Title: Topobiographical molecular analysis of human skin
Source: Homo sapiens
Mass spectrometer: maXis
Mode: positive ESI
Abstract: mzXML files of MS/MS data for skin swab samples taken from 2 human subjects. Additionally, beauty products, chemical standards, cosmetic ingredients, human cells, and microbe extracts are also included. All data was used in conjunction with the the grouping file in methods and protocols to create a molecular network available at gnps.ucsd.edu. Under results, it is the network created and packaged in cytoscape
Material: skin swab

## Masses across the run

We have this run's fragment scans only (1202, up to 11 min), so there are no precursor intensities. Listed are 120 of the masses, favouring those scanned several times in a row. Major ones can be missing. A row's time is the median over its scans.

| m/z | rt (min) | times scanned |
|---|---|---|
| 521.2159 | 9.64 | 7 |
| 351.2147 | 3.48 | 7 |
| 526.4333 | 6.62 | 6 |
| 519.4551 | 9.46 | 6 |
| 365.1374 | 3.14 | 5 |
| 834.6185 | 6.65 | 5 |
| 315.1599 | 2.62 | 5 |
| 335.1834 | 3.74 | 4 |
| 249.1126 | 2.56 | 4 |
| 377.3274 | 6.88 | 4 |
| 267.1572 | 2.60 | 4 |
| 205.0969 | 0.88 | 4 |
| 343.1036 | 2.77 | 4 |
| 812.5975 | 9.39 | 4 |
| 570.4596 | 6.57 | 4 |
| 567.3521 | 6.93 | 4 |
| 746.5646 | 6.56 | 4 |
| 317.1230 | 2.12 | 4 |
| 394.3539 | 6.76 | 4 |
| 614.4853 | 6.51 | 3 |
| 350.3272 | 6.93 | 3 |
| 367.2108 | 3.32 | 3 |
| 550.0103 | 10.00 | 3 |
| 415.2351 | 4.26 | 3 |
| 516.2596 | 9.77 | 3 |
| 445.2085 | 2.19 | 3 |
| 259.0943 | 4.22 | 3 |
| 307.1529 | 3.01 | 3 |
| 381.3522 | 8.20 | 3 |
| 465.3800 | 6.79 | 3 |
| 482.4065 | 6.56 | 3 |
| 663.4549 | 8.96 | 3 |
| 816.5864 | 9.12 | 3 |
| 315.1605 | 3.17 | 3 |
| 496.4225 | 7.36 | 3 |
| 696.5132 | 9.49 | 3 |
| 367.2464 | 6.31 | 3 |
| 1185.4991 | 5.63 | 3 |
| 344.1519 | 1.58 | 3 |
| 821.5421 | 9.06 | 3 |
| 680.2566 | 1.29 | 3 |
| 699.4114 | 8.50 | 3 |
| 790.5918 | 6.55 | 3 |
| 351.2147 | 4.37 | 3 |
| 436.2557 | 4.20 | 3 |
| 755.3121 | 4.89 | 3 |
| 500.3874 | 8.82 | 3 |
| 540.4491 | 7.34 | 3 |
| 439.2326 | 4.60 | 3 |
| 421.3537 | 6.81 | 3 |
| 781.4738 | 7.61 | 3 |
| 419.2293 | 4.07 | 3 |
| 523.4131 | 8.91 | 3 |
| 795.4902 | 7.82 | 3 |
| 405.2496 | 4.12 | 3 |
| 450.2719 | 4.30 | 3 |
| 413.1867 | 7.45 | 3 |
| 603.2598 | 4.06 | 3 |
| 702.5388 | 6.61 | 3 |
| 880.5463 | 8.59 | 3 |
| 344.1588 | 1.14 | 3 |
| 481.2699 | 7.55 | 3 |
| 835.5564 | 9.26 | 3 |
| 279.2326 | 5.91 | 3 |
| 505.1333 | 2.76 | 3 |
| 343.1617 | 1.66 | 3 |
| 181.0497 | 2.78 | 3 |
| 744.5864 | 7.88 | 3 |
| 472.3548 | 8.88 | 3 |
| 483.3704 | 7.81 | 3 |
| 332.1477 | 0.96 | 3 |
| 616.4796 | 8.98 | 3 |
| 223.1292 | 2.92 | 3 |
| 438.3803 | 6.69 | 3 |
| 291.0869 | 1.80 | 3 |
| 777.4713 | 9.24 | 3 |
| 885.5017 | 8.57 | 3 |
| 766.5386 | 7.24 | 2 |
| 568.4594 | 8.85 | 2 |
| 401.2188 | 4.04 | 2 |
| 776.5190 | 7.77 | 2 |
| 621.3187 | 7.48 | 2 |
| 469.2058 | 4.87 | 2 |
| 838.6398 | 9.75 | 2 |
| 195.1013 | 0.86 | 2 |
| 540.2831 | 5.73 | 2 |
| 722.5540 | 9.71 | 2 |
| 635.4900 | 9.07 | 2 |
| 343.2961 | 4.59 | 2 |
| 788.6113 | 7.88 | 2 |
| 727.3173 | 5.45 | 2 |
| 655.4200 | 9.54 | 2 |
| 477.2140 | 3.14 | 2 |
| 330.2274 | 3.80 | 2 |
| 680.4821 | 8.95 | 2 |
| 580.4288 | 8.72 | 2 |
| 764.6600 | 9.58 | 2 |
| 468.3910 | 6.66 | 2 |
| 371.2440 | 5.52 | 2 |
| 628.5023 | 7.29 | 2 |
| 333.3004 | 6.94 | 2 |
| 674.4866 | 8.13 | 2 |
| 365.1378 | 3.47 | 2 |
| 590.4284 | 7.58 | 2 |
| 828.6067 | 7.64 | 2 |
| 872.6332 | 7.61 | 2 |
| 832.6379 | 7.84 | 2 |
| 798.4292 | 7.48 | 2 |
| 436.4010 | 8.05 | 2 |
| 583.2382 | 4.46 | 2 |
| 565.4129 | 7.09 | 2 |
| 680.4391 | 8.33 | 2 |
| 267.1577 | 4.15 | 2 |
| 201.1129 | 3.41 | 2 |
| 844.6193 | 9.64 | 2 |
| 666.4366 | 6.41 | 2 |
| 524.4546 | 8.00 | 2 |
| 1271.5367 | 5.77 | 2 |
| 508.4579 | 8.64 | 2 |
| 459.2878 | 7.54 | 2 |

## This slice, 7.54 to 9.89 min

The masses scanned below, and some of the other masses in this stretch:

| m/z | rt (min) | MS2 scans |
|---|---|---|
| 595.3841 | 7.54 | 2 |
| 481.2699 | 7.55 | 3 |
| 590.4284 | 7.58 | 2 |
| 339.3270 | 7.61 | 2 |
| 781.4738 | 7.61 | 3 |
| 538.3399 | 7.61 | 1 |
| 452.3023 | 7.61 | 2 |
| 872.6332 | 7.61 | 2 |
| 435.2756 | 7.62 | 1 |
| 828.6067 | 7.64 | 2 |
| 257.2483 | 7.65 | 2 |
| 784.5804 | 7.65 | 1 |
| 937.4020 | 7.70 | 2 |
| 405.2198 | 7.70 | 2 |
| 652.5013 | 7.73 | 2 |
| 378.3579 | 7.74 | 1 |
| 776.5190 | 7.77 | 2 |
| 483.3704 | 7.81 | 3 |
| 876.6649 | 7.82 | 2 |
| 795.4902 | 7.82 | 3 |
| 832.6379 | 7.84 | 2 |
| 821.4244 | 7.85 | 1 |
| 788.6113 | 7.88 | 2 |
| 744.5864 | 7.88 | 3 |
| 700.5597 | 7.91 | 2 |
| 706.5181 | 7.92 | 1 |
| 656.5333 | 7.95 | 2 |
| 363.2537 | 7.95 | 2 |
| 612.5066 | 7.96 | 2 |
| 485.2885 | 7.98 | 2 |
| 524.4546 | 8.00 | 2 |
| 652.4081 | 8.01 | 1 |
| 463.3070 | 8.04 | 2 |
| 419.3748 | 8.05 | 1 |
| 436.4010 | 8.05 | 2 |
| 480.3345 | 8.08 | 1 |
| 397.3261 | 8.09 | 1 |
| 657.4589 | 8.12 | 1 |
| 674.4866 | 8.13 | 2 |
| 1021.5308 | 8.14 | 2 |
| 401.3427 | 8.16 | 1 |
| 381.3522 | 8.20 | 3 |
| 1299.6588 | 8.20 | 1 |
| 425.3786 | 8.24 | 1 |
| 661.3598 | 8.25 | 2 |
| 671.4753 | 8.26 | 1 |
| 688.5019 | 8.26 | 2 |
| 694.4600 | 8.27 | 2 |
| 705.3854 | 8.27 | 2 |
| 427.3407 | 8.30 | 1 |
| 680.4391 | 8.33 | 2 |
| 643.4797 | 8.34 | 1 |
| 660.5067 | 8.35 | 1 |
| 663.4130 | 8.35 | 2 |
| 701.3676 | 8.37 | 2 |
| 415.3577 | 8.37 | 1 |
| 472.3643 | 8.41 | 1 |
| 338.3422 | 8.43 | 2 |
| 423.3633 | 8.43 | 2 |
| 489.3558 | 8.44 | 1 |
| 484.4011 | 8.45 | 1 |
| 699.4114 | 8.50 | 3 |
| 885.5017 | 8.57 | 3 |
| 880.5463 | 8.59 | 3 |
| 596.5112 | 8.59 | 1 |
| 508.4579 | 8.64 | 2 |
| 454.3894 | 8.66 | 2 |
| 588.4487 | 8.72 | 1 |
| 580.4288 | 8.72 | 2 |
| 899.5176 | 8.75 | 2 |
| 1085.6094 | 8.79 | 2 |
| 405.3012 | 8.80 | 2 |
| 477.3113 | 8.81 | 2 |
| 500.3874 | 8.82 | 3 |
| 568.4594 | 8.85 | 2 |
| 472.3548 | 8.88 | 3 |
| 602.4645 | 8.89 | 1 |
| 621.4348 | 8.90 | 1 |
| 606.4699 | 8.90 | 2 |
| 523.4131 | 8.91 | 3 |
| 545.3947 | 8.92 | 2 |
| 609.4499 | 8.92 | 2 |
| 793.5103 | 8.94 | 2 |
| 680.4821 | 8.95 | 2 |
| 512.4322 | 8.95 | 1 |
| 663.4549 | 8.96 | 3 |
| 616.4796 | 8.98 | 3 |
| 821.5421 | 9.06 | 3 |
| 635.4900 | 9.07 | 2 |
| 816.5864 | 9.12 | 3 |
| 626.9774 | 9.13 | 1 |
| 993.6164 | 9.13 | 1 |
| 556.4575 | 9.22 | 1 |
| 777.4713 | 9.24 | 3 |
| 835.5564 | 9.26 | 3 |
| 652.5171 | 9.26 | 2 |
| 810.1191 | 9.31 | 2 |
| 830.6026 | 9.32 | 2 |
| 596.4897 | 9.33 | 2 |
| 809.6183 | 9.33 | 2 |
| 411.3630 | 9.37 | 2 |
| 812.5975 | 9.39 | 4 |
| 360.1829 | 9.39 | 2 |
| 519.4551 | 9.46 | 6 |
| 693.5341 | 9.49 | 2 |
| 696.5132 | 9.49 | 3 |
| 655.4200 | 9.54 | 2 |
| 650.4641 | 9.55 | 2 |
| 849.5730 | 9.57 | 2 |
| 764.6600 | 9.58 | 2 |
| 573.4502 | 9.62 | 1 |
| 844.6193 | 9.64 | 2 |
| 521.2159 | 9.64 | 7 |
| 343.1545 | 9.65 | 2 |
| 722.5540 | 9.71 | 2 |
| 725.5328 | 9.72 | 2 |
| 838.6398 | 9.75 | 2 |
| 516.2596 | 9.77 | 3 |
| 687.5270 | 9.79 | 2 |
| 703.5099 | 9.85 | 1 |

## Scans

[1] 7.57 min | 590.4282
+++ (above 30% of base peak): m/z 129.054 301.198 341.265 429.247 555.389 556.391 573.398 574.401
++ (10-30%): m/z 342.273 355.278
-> Likely formula C31H56O9 ([M+NH4]+, ion C31H60NO9+). Estimated probability 0.81.
Peak formulas, by exact mass:
  129.054: C6H9O3+
  301.198: C16H29O5+
  341.265: C20H37O4+
  355.278: C21H39O4+
  555.389: C31H55O8+ (H2O + NH3 lost)
  573.398: C31H57O9+ (NH3 lost)

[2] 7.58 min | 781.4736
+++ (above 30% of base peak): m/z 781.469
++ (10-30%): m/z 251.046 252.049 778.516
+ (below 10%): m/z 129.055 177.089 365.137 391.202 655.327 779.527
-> Ion formula probably C40H70NaO13+. This ion alone may not settle the call. Estimated probability 0.56.
Peak formulas, by exact mass:
  129.055: C6H9O3+
  655.327: C31H52NaO13+ (C9H18 lost)
  781.469: precursor

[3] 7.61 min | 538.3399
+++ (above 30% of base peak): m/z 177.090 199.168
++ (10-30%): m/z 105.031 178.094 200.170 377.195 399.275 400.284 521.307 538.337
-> Ion formula C29H48NO8+; adduct and structure open. Estimated probability 0.91.
Peak formulas, by exact mass:
  105.031: C7H5O+
  177.090: C11H13O2+
  199.168: C12H23O2+
  377.195: C21H29O6+ (C8H19NO2 lost)
  400.284: C25H38NO3+ (C4H10O5 lost)
  521.307: C29H45O8+ (NH3 lost)
  538.337: precursor

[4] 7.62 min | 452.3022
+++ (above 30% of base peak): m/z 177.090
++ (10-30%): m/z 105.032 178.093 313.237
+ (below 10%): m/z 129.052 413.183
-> Likely formula C25H38O6 ([M+NH4]+, ion C25H42NO6+). Estimated probability 0.98.
Peak formulas, by exact mass:
  105.032: C7H5O+
  129.052: C6H9O3+
  177.090: C11H13O2+
  313.237: C18H33O4+ (C7H9NO2 lost)

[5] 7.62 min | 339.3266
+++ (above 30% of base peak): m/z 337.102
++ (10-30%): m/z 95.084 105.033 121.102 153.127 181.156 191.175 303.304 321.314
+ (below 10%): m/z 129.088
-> Ion formula probably C22H43O2+.

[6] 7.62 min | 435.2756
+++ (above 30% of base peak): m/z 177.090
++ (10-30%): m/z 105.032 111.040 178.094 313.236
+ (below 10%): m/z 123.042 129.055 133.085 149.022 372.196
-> Comes out with scan 4, and together they fit one molecule, C25H38O6, as [M+NH4]+ there and [M+H]+ here. So this ion is probably C25H39O6+.
Peak formulas, by exact mass:
  105.032: C7H5O+
  123.042: C7H7O2+
  129.055: C6H9O3+
  149.022: C8H5O3+
  177.090: C11H13O2+
  313.236: C18H33O4+ (C7H6O2 lost)

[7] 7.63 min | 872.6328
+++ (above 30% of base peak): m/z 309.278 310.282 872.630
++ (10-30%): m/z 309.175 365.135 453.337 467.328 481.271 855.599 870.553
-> Likely formula C44H86O15 ([M+NH4]+, ion C44H90NO15+). This scan alone may not settle the call. Estimated probability 0.74.
Peak formulas, by exact mass:
  309.278: C20H37O2+
  467.328: C34H43O+
  855.599: C44H87O15+ (NH3 lost)
  872.630: precursor
Possible structures for C44H86O15 [M+NH4]+ (probability):
  CCCCCCCCC=CCCCCCCCC(=O)OCCOCCOCCOCCOCCOCCOCCOCCOCCOCCOCCOCCOCCO (in silico) (0.14)
  other (0.86)

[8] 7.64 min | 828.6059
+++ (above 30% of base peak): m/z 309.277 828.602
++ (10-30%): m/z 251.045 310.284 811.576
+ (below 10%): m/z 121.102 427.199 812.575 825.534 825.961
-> [M+NH4]+ of C42H82O14; a weak lead is CCCCCCCCC=CCCCCCCCC(=O)OCCOCCOCCOCCOCCOCCOCCOCCOCCOCCOCCOCCO or something close to it. This scan alone may not settle the call. Estimated probability 0.52.
Peak formulas, by exact mass:
  121.102: C9H13+
  309.277: C20H37O2+
  811.576: C42H83O14+ (NH3 lost)
  812.575: C41H82NO14+ (CH4 lost)
  828.602: precursor

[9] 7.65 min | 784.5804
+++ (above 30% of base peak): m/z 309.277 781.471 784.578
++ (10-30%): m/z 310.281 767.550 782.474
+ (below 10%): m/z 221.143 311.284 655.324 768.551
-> Likely formula C40H78O13 ([M+NH4]+, ion C40H82NO13+). This scan alone may not settle the call. Estimated probability 0.74.
Peak formulas, by exact mass:
  309.277: C20H37O2+
  767.550: C40H79O13+ (NH3 lost)
  784.578: precursor
Possible structures for C40H78O13 [M+NH4]+ (probability):
  CCCCCCCCC=CCCCCCCCC(=O)OCCOCCOCCOCCOCCOCCOCCOCCOCCOCCOCCO (in silico) (0.15)
  other (0.85)

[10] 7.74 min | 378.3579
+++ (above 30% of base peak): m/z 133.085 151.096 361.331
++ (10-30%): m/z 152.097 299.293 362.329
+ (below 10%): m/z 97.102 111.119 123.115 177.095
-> Likely formula C21H44O4 ([M+NH4]+, ion C21H48NO4+). Estimated probability 0.92.
Peak formulas, by exact mass:
  97.102: C7H13+
  123.115: C9H15+
  151.096: C6H15O4+
  299.293: C19H39O2+
  361.331: C21H45O4+ (NH3 lost)
  362.329: C20H44NO4+ (CH4 lost)
Possible structures for C21H44O4 [M+NH4]+ (probability):
  2-[2-(2-pentadecoxyethoxy)ethoxy]ethanol, CCCCCCCCCCCCCCCOCCOCCOCCO (0.23)
  CC(C)CCCCCCCCCCCCOCCOCCOCCO (in silico) (0.04)
  other (0.73)

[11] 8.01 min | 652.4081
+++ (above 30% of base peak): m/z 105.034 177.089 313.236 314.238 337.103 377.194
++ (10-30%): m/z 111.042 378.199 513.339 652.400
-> Likely formula C35H54O10 ([M+NH4]+, ion C35H58NO10+). Estimated probability 0.94. Likely class: Benzene and substituted derivatives.
Peak formulas, by exact mass:
  105.034: C7H5O+
  111.042: C6H7O2+
  177.089: C11H13O2+
  313.236: C18H33O4+
  377.194: C21H29O6+
  513.339: C28H49O8+ (C7H9NO2 lost)
  652.400: precursor

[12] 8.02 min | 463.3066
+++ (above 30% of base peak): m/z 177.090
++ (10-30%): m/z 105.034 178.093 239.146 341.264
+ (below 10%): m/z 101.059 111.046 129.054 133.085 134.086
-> Likely formula C27H42O6 ([M+H]+, ion C27H43O6+). Estimated probability 0.93.
Peak formulas, by exact mass:
  101.059: C5H9O2+
  105.034: C7H5O+
  129.054: C6H9O3+
  177.090: C11H13O2+
  239.146: C10H23O6+
  341.264: C20H37O4+ (C7H6O2 lost)

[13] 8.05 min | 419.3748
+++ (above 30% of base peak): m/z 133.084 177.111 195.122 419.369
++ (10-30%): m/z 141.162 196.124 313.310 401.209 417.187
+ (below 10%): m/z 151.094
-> [M+H]+ of C24H50O5; a weak lead is 2-[2-[2-(2-hexadecoxyethoxy)ethoxy]ethoxy]ethanol, CCCCCCCCCCCCCCCCOCCOCCOCCOCCO or something close to it. Estimated probability 0.54.
Peak formulas, by exact mass:
  141.162: C10H21+
  195.122: C8H19O5+
  313.310: C20H41O2+ (C4H10O3 lost)
  419.369: precursor

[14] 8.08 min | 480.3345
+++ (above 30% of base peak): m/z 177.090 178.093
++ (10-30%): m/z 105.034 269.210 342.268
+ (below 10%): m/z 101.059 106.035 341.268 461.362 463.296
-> Elutes with scan 12, and together they fit one molecule, C27H42O6, as [M+H]+ there and [M+NH4]+ here. So this ion is probably C27H46NO6+.
Peak formulas, by exact mass:
  101.059: C5H9O2+
  105.034: C7H5O+
  177.090: C11H13O2+
  269.210: C16H29O3+
  341.268: C20H37O4+ (C7H9NO2 lost)

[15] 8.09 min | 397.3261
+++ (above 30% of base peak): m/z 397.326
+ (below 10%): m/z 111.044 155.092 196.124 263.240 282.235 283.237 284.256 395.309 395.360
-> Ion formula C22H46NaO4+; adduct and structure open. This ion alone may not settle the call.

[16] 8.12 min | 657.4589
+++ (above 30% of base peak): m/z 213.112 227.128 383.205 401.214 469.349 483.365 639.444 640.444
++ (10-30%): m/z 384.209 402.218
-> Ion formula probably C36H65O10+.
Peak formulas, by exact mass:
  213.112: C11H17O4+
  227.128: C12H19O4+
  383.205: C20H31O7+
  401.214: C20H33O8+
  469.349: C27H49O6+ (C9H16O4 lost)
  483.365: C28H51O6+ (C8H14O4 lost)
  639.444: C36H63O9+ (H2O lost)

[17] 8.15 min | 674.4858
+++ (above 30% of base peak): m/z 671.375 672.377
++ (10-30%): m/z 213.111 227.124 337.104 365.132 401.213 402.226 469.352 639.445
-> Ion formula C36H68NO10+; adduct and structure open. This scan alone may not settle the call.

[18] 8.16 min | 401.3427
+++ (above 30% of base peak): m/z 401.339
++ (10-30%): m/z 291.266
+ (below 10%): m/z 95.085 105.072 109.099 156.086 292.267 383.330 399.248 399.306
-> Ion formula probably C27H45O2+. Estimated probability 0.89.
Peak formulas, by exact mass:
  95.085: C7H11+
  109.099: C8H13+
  291.266: C20H35O+ (C7H10O lost)
  383.330: C27H43O+ (H2O lost)
  401.339: precursor

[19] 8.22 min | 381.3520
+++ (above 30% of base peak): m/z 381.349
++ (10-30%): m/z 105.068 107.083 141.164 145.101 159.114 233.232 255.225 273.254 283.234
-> Ion formula probably C28H45+. This scan alone may not settle the call.

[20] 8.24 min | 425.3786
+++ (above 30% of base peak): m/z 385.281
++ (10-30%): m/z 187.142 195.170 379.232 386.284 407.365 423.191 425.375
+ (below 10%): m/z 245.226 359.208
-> Ion formula probably C30H49O+. This scan alone may not settle the call. Much of the strong signal is not assigned to this ion.

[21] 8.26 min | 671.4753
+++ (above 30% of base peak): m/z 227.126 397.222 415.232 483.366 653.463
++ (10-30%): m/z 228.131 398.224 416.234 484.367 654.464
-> Ion formula probably C37H67O10+.
Peak formulas, by exact mass:
  227.126: C12H19O4+
  397.222: C21H33O7+
  415.232: C21H35O8+
  483.366: C28H51O6+ (C9H16O4 lost)
  653.463: C37H65O9+ (H2O lost)

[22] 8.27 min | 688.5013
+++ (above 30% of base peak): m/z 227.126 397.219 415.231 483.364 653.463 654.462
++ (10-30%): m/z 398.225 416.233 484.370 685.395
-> Ion formula probably C37H70NO10+.
Peak formulas, by exact mass:
  227.126: C12H19O4+
  415.231: C21H35O8+
  483.364: C28H51O6+
  653.463: C37H65O9+ (H2O + NH3 lost)

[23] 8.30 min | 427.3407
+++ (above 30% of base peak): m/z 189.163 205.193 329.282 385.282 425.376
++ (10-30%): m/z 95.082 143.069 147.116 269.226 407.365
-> Ion formula probably C25H47O5+. This ion alone may not settle the call. Estimated probability 0.90.
Peak formulas, by exact mass:
  143.069: C7H11O3+
  147.116: C11H15+
  189.163: C14H21+
  205.193: C15H25+
  329.282: C23H37O+

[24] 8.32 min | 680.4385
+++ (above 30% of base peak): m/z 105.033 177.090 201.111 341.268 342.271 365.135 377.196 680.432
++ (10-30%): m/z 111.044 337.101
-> Likely formula C37H58O10 ([M+NH4]+, ion C37H62NO10+). Estimated probability 0.81.
Peak formulas, by exact mass:
  105.033: C7H5O+
  111.044: C6H7O2+
  177.090: C11H13O2+
  201.111: C10H17O4+
  341.268: C20H37O4+
  365.135: C22H21O5+
  377.196: C21H29O6+
  680.432: precursor

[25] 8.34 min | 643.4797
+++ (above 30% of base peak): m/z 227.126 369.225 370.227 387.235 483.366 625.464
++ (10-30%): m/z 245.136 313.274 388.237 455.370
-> Ion formula probably C36H67O9+.
Peak formulas, by exact mass:
  227.126: C12H19O4+
  245.136: C12H21O5+
  313.274: C19H37O3+
  369.225: C20H33O6+
  387.235: C20H35O7+
  455.370: C27H51O5+ (C9H16O4 lost)
  483.366: C28H51O6+ (C8H16O3 lost)
  625.464: C36H65O8+ (H2O lost)

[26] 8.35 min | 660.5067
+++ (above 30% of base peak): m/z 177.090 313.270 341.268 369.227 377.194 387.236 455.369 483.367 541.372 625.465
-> Likely formula C36H66O9 ([M+NH4]+, ion C36H70NO9+). This scan alone may not settle the call. Estimated probability 0.83.
Peak formulas, by exact mass:
  177.090: C11H13O2+
  313.270: C19H37O3+
  341.268: C20H37O4+
  387.236: C20H35O7+
  455.369: C27H51O5+
  483.367: C28H51O6+ (C8H19NO3 lost)
  625.465: C36H65O8+ (H2O + NH3 lost)

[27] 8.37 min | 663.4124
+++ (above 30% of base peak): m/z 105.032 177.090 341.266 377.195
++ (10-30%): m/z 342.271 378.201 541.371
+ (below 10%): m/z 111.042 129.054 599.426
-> Elutes with scan 24, and together they fit one molecule, C37H58O10, as [M+NH4]+ there and [M+H]+ here. The ion is then C37H59O10+.
Peak formulas, by exact mass:
  105.032: C7H5O+
  111.042: C6H7O2+
  129.054: C6H9O3+
  177.090: C11H13O2+
  341.266: C20H37O4+
  377.195: C21H29O6+
  541.371: C30H53O8+ (C7H6O2 lost)

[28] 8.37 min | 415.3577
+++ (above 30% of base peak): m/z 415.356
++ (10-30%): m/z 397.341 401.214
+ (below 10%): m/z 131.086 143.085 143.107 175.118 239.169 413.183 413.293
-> Ion formula probably C28H47O2+. This scan alone may not settle the call.

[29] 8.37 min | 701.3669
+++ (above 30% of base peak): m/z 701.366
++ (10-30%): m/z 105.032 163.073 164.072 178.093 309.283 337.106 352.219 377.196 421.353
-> Comes out with scan 24, and together they fit one molecule, C37H58O10, as [M+NH4]+ there and [M+K]+ here. The ion is then C37H58KO10+.
Peak formulas, by exact mass:
  105.032: C7H5O+
  163.073: C10H11O2+
  377.196: C21H29O6+
  421.353: C23H49O6+
  701.366: precursor

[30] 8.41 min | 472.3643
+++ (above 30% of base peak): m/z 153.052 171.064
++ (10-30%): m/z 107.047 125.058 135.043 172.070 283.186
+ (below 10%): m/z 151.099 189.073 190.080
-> Likely formula C26H46O6 ([M+NH4]+, ion C26H50NO6+). This scan alone may not settle the call. Estimated probability 0.84.
Peak formulas, by exact mass:
  107.047: C7H7O+
  125.058: C7H9O2+
  135.043: C8H7O2+
  171.064: C8H11O4+
  189.073: C8H13O5+
  283.186: C16H27O4+ (C10H23NO2 lost)

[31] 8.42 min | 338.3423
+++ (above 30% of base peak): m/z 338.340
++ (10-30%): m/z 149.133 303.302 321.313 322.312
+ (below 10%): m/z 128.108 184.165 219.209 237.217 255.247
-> Likely formula C22H43NO ([M+H]+, ion C22H44NO+). Estimated probability 0.90.
Peak formulas, by exact mass:
  128.108: C7H14NO+
  149.133: C11H17+
  237.217: C16H29O+ (C6H15N lost)
  303.302: C22H39+ (H2O + NH3 lost)
  321.313: C22H41O+ (NH3 lost)
  322.312: C21H40NO+ (CH4 lost)
  338.340: precursor

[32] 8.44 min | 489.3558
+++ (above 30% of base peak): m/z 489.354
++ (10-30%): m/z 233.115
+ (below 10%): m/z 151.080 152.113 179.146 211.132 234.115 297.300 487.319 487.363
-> Ion formula probably C28H50NaO5+. This ion alone may not settle the call.

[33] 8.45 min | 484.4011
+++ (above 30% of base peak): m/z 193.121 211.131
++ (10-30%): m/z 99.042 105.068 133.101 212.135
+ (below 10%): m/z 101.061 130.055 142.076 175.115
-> Likely formula C28H50O5 ([M+NH4]+, ion C28H54NO5+). Estimated probability 0.78.
Peak formulas, by exact mass:
  99.042: C5H7O2+
  101.061: C5H9O2+
  105.068: C8H9+
  133.101: C10H13+
  193.121: C12H17O2+
  211.131: C12H19O3+

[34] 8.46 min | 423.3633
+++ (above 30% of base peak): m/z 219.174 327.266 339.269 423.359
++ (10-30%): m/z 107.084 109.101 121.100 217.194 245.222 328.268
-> Ion formula C30H47O+; adduct and structure open. Estimated probability 0.97.
Peak formulas, by exact mass:
  107.084: C8H11+
  109.101: C8H13+
  121.100: C9H13+
  217.194: C16H25+
  219.174: C15H23O+
  327.266: C23H35O+ (C7H12 lost)
  339.269: C24H35O+ (C6H12 lost)
  423.359: precursor

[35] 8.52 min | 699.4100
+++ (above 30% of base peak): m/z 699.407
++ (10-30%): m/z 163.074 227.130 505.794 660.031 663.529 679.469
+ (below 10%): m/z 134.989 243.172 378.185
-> Ion formula probably C38H60NaO10+. This ion alone may not settle the call. Estimated probability 0.72.

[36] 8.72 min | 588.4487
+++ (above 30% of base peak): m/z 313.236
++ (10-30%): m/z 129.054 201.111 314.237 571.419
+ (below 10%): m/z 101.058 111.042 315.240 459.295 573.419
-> Likely formula C32H58O8 ([M+NH4]+, ion C32H62NO8+). Estimated probability 0.94. Likely class: Fatty Acyls.
Peak formulas, by exact mass:
  101.058: C5H9O2+
  111.042: C6H7O2+
  129.054: C6H9O3+
  201.111: C10H17O4+
  313.236: C18H33O4+
  459.295: C24H43O8+ (C8H19N lost)
  571.419: C32H59O8+ (NH3 lost)

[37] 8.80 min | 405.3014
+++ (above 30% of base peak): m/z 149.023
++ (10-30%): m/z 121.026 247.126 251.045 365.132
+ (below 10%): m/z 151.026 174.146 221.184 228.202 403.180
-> [M+H]+ of C25H40O4; a weak lead is 2-O-(6-methylheptyl) 1-O-nonyl benzene-1,2-dicarboxylate, CCCCCCCCCOC(=O)c1ccccc1C(=O)OCCCCCC(C)C or something close to it. This scan alone may not settle the call. Estimated probability 0.51.
Peak formulas, by exact mass:
  121.026: C7H5O2+
  149.023: C8H5O3+

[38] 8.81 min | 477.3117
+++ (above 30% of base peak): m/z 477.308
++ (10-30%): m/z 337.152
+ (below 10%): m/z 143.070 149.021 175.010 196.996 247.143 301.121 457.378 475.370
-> Ion formula C26H47NaO4P+; adduct and structure open. This scan alone may not settle the call.

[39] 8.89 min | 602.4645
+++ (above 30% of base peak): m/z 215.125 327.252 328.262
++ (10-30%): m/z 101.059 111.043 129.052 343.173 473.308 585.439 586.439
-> Ion formula probably C33H64NO8+. This scan alone may not settle the call. Estimated probability 0.75.
Peak formulas, by exact mass:
  101.059: C5H9O2+
  111.043: C6H7O2+
  129.052: C6H9O3+
  215.125: C11H19O4+
  327.252: C19H35O4+
  328.262: C22H34NO+
  473.308: C25H45O8+ (C8H19N lost)
  585.439: C33H61O8+ (NH3 lost)

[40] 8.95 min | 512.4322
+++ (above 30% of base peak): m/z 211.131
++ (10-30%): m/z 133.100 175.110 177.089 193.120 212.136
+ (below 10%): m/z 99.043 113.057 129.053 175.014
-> Ion formula probably C30H58NO5+. Estimated probability 0.57.
Peak formulas, by exact mass:
  99.043: C5H7O2+
  113.057: C6H9O2+
  129.053: C6H9O3+
  133.100: C10H13+
  175.110: C12H15O+
  177.089: C11H13O2+
  193.120: C12H17O2+
  211.131: C12H19O3+

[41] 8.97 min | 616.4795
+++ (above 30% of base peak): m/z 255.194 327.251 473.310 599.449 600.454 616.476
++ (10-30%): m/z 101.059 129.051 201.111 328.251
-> Likely formula C34H62O8 ([M+NH4]+, ion C34H66NO8+). Estimated probability 0.95.
Peak formulas, by exact mass:
  101.059: C5H9O2+
  201.111: C10H17O4+
  255.194: C15H27O3+
  327.251: C19H35O4+
  473.310: C25H45O8+ (C9H21N lost)
  599.449: C34H63O8+ (NH3 lost)
  616.476: precursor

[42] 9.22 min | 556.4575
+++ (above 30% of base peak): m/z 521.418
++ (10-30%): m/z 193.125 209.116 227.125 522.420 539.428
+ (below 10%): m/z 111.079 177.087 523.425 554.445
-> Ion formula probably C32H62NO6+. Estimated probability 0.54.
Peak formulas, by exact mass:
  111.079: C7H11O+
  209.116: C12H17O3+
  227.125: C12H19O4+
  521.418: C32H57O5+ (H2O + NH3 lost)
  539.428: C32H59O6+ (NH3 lost)
Possible structures for C32H58O6 [M+NH4]+ (probability):
  13,20-dioxodotriacontanedioic acid, O=C(O)CCCCCCCCCCCC(=O)CCCCCCC(=O)CCCCCCCCCCCC(=O)O (0.15)
  other (0.85)

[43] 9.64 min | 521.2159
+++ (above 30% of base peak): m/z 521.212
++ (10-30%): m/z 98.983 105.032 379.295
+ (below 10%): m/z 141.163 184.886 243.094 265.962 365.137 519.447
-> Ion formula probably C28H34NaO8+. This ion alone may not settle the call.

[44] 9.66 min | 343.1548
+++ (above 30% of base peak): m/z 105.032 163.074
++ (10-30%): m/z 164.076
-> [M+H]+ of C20H22O5; a weak lead is Di(propylene glycol) dibenzoate, CC(COCC(C)OC(=O)c1ccccc1)OC(=O)c1ccccc1 or something close to it. This scan alone may not settle the call. Estimated probability 0.53.
Peak formulas, by exact mass:
  105.032: C7H5O+
  163.074: C10H11O2+ (C10H12O3 lost)
Possible structures for C20H22O5 [M+H]+ (probability):
  Di(propylene glycol) dibenzoate, CC(COCC(C)OC(=O)c1ccccc1)OC(=O)c1ccccc1 (0.31)
  2-(2-benzoyloxypropoxy)propyl benzoate, CC(COC(=O)c1ccccc1)OCC(C)OC(=O)c1ccccc1 (0.18)
  3-(3-benzoyloxypropoxy)propyl benzoate, O=C(OCCCOCCCOC(=O)c1ccccc1)c1ccccc1 (0.09)
  3-(2-benzoyloxypropoxy)propyl benzoate, CC(COCCCOC(=O)c1ccccc1)OC(=O)c1ccccc1 (0.03)
  other (0.39)

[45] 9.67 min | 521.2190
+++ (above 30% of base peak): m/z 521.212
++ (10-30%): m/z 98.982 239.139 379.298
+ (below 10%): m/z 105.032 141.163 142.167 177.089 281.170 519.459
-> Likely formula C28H34O8 ([M+Na]+, ion C28H34NaO8+). This ion alone may not settle the call. Estimated probability 0.75.
Peak formulas, by exact mass:
  141.163: C10H21+
  521.212: precursor

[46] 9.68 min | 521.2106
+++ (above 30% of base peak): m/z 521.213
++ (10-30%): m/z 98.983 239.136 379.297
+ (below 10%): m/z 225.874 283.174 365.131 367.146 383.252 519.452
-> Ion formula probably C28H34NaO8+. This ion alone may not settle the call.

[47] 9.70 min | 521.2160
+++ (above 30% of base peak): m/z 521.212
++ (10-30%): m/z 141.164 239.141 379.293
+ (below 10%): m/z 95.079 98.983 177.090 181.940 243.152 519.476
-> Ion formula C28H34NaO8+; adduct and structure open. This ion alone may not settle the call.

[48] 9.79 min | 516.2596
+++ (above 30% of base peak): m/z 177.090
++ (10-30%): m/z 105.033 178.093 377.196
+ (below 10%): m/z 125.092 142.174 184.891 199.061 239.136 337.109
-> Likely formula C28H34O8 ([M+NH4]+, ion C28H38NO8+). Estimated probability 0.87.
Peak formulas, by exact mass:
  105.033: C7H5O+
  177.090: C11H13O2+
  377.196: C21H29O6+ (C7H9NO2 lost)

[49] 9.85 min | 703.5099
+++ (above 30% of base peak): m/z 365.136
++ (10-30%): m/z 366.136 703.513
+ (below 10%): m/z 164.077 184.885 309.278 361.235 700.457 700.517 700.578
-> Ion formula probably C40H72NaO8+. This ion alone may not settle the call.

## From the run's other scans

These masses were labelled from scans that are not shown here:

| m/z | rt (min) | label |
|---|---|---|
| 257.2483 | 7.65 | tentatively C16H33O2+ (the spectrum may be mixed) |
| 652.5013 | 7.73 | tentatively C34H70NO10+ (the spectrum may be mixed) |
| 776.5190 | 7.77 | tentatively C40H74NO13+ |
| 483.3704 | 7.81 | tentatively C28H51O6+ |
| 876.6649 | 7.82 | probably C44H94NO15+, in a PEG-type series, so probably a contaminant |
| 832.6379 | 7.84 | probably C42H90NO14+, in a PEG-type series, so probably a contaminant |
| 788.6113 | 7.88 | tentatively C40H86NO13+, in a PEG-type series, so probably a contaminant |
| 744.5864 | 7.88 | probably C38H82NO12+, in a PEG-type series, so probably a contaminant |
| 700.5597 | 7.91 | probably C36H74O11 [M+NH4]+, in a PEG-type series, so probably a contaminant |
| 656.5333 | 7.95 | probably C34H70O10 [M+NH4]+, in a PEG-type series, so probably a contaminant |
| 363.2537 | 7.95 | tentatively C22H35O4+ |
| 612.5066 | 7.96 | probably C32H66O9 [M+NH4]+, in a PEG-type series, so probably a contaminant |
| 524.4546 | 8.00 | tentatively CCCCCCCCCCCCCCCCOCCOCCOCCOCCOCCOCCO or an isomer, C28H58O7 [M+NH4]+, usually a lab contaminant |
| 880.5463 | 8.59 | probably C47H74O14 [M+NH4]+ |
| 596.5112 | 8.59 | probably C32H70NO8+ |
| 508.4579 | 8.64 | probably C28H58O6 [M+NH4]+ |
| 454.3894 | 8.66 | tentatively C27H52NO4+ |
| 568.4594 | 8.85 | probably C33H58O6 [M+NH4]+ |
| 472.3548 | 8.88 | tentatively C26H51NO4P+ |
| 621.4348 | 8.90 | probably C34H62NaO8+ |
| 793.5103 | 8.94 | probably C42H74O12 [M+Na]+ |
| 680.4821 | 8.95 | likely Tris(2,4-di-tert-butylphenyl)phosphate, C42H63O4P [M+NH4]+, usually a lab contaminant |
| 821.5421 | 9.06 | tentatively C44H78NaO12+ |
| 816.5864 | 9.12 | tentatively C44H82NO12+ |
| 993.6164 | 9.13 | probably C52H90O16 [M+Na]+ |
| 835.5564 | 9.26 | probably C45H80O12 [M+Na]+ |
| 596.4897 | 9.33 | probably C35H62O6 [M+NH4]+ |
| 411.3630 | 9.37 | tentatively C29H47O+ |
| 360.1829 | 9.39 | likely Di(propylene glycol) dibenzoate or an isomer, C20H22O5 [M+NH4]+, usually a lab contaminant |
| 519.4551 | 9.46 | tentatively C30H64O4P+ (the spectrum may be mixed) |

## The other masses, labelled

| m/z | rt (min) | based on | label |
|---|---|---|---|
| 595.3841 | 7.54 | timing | probably [M+Na]+ of the molecule that gives 590.4284 (C31H56O9) |
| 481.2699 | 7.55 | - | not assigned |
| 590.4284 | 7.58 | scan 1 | probably C31H56O9 [M+NH4]+ |
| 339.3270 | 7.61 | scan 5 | tentatively C22H43O2+ |
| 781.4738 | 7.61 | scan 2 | tentatively C40H70NaO13+ |
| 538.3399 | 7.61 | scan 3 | C29H48NO8+ |
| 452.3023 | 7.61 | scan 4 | probably C25H38O6 [M+NH4]+ |
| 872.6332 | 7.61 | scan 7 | probably C44H86O15 [M+NH4]+ |
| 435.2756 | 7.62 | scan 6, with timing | probably [M+H]+ of the molecule that gives 452.3023 (C25H38O6) |
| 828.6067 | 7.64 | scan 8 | tentatively CCCCCCCCC=CCCCCCCCC(=O)OCCOCCOCCOCCOCCOCCOCCOCCOCCOCCOCCOCCO or an isomer, C42H82O14 [M+NH4]+, usually a lab contaminant |
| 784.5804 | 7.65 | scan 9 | probably C40H78O13 [M+NH4]+ |
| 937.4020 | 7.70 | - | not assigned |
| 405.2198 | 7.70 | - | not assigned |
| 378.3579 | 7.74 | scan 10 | probably C21H44O4 [M+NH4]+ |
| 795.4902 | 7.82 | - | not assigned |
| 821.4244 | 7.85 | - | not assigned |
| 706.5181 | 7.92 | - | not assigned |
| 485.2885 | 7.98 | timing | probably [M+Na]+ of the molecule that gives 463.3070 (C27H42O6) |
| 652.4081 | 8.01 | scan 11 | probably C35H54O10 [M+NH4]+ |
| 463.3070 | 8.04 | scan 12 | probably C27H42O6 [M+H]+ |
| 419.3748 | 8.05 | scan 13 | tentatively 2-[2-[2-(2-hexadecoxyethoxy)ethoxy]ethoxy]ethanol or an isomer, C24H50O5 [M+H]+, usually a lab contaminant |
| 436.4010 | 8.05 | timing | probably [M+NH4]+ of the molecule that gives 419.3748 (C24H50O5), usually a lab contaminant |
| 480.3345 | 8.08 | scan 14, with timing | probably [M+NH4]+ of the molecule that gives 463.3070 (C27H42O6) |
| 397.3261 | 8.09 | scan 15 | probably C22H46NaO4+ |
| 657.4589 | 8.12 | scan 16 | tentatively C36H65O10+ |
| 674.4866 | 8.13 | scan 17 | probably C36H68NO10+ |
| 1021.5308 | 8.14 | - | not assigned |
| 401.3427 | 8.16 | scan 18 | tentatively C27H45O2+ |
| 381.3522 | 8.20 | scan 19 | tentatively C28H45+ |
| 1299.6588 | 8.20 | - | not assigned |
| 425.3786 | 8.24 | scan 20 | tentatively C30H49O+ (the spectrum may be mixed) |
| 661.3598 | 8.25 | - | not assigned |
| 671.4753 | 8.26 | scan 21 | tentatively C37H67O10+ |
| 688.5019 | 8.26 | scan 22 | tentatively C37H70NO10+ |
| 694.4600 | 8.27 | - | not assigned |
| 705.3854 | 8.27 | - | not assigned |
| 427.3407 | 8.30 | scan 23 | tentatively C25H47O5+ |
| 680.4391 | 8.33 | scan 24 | probably C37H58O10 [M+NH4]+ |
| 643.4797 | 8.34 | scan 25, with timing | probably [M+H]+ of the molecule that gives 660.5067 (C36H66O9) |
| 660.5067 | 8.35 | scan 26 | probably C36H66O9 [M+NH4]+ |
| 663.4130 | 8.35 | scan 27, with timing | probably [M+H]+ of the molecule that gives 680.4391 (C37H58O10) |
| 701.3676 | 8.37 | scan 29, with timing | probably [M+K]+ of the molecule that gives 680.4391 (C37H58O10) |
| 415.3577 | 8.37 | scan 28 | tentatively C28H47O2+ |
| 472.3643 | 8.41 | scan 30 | probably C26H46O6 [M+NH4]+ |
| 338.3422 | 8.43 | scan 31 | probably C22H43NO [M+H]+ |
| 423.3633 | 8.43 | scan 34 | C30H47O+ |
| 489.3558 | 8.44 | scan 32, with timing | probably [M+Na]+ of the molecule that gives 484.4011 (C28H50O5) |
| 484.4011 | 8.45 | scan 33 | probably C28H50O5 [M+NH4]+ |
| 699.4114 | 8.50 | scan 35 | tentatively C38H60NaO10+ |
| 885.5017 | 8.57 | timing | probably [M+Na]+ of the molecule that gives 880.5463 (C47H74O14) |
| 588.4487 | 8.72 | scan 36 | probably C32H58O8 [M+NH4]+ |
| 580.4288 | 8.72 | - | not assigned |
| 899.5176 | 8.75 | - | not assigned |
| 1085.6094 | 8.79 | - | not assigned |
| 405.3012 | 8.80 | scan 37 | tentatively 2-O-(6-methylheptyl) 1-O-nonyl benzene-1,2-dicarboxylate or an isomer, C25H40O4 [M+H]+, usually a lab contaminant |
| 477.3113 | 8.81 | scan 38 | probably C26H47NaO4P+ |
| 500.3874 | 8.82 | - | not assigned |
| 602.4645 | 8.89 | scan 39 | tentatively C33H64NO8+ |
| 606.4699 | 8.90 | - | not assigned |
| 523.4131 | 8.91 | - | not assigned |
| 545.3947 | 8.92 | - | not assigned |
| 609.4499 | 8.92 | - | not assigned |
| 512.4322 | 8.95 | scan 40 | tentatively C30H58NO5+ |
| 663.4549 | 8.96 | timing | probably [M+H]+ of the molecule that gives 680.4821 (likely Tris(2,4-di-tert-butylphenyl)phosphate), usually a lab contaminant |
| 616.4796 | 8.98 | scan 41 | probably C34H62O8 [M+NH4]+ |
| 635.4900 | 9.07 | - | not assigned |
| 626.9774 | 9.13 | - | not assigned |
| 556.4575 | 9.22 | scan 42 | tentatively C32H62NO6+ |
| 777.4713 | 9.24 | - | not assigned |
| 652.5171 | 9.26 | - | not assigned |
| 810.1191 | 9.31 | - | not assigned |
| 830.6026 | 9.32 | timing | probably [M+NH4]+ of the molecule that gives 835.5564 (C45H80O12) |
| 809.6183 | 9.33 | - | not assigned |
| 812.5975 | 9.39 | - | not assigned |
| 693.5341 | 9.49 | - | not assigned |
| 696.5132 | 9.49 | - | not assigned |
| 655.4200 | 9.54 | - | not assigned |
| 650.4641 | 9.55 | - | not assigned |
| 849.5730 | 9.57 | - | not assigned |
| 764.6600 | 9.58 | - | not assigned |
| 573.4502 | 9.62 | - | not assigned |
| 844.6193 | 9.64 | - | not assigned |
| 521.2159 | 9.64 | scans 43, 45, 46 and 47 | probably C28H34O8 [M+Na]+ |
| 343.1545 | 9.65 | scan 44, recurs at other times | tentatively Di(propylene glycol) dibenzoate or an isomer, C20H22O5 [M+H]+, usually a lab contaminant (perhaps background, or a peak's tail) |
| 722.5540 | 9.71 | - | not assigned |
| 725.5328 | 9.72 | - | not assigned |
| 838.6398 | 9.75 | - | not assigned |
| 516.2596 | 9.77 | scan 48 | probably C28H34O8 [M+NH4]+ |
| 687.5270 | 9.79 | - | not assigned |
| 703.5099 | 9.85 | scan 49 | tentatively C40H72NaO8+ |

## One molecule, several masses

- At 7.58 min, 2 masses probably come from one molecule, C31H56O9: 590.4284 [M+NH4]+ and 595.3841 [M+Na]+.
- At 7.61 min, 2 masses probably come from one molecule, C25H38O6: 452.3023 [M+NH4]+ and 435.2756 [M+H]+.
- At 8.04 min, 3 masses probably come from one molecule, C27H42O6: 463.3070 [M+H]+, 485.2885 [M+Na]+ and 480.3345 [M+NH4]+.
- At 8.05 min, 2 masses probably come from one molecule, tentatively 2-[2-[2-(2-hexadecoxyethoxy)ethoxy]ethoxy]ethanol or an isomer (C24H50O5), usually a lab contaminant: 419.3748 [M+H]+ and 436.4010 [M+NH4]+.
- At 8.33 min, 3 masses probably come from one molecule, C37H58O10: 680.4391 [M+NH4]+, 663.4130 [M+H]+ and 701.3676 [M+K]+.
- At 8.35 min, 2 masses probably come from one molecule, C36H66O9: 660.5067 [M+NH4]+ and 643.4797 [M+H]+.
- At 8.45 min, 2 masses probably come from one molecule, C28H50O5: 484.4011 [M+NH4]+ and 489.3558 [M+Na]+.
- At 8.59 min, 2 masses probably come from one molecule, C47H74O14: 880.5463 [M+NH4]+ and 885.5017 [M+Na]+.
- At 8.95 min, 2 masses probably come from one molecule, likely Tris(2,4-di-tert-butylphenyl)phosphate (C42H63O4P), usually a lab contaminant: 680.4821 [M+NH4]+ and 663.4549 [M+H]+.
- At 9.26 min, 2 masses probably come from one molecule, C45H80O12: 835.5564 [M+Na]+ and 830.6026 [M+NH4]+.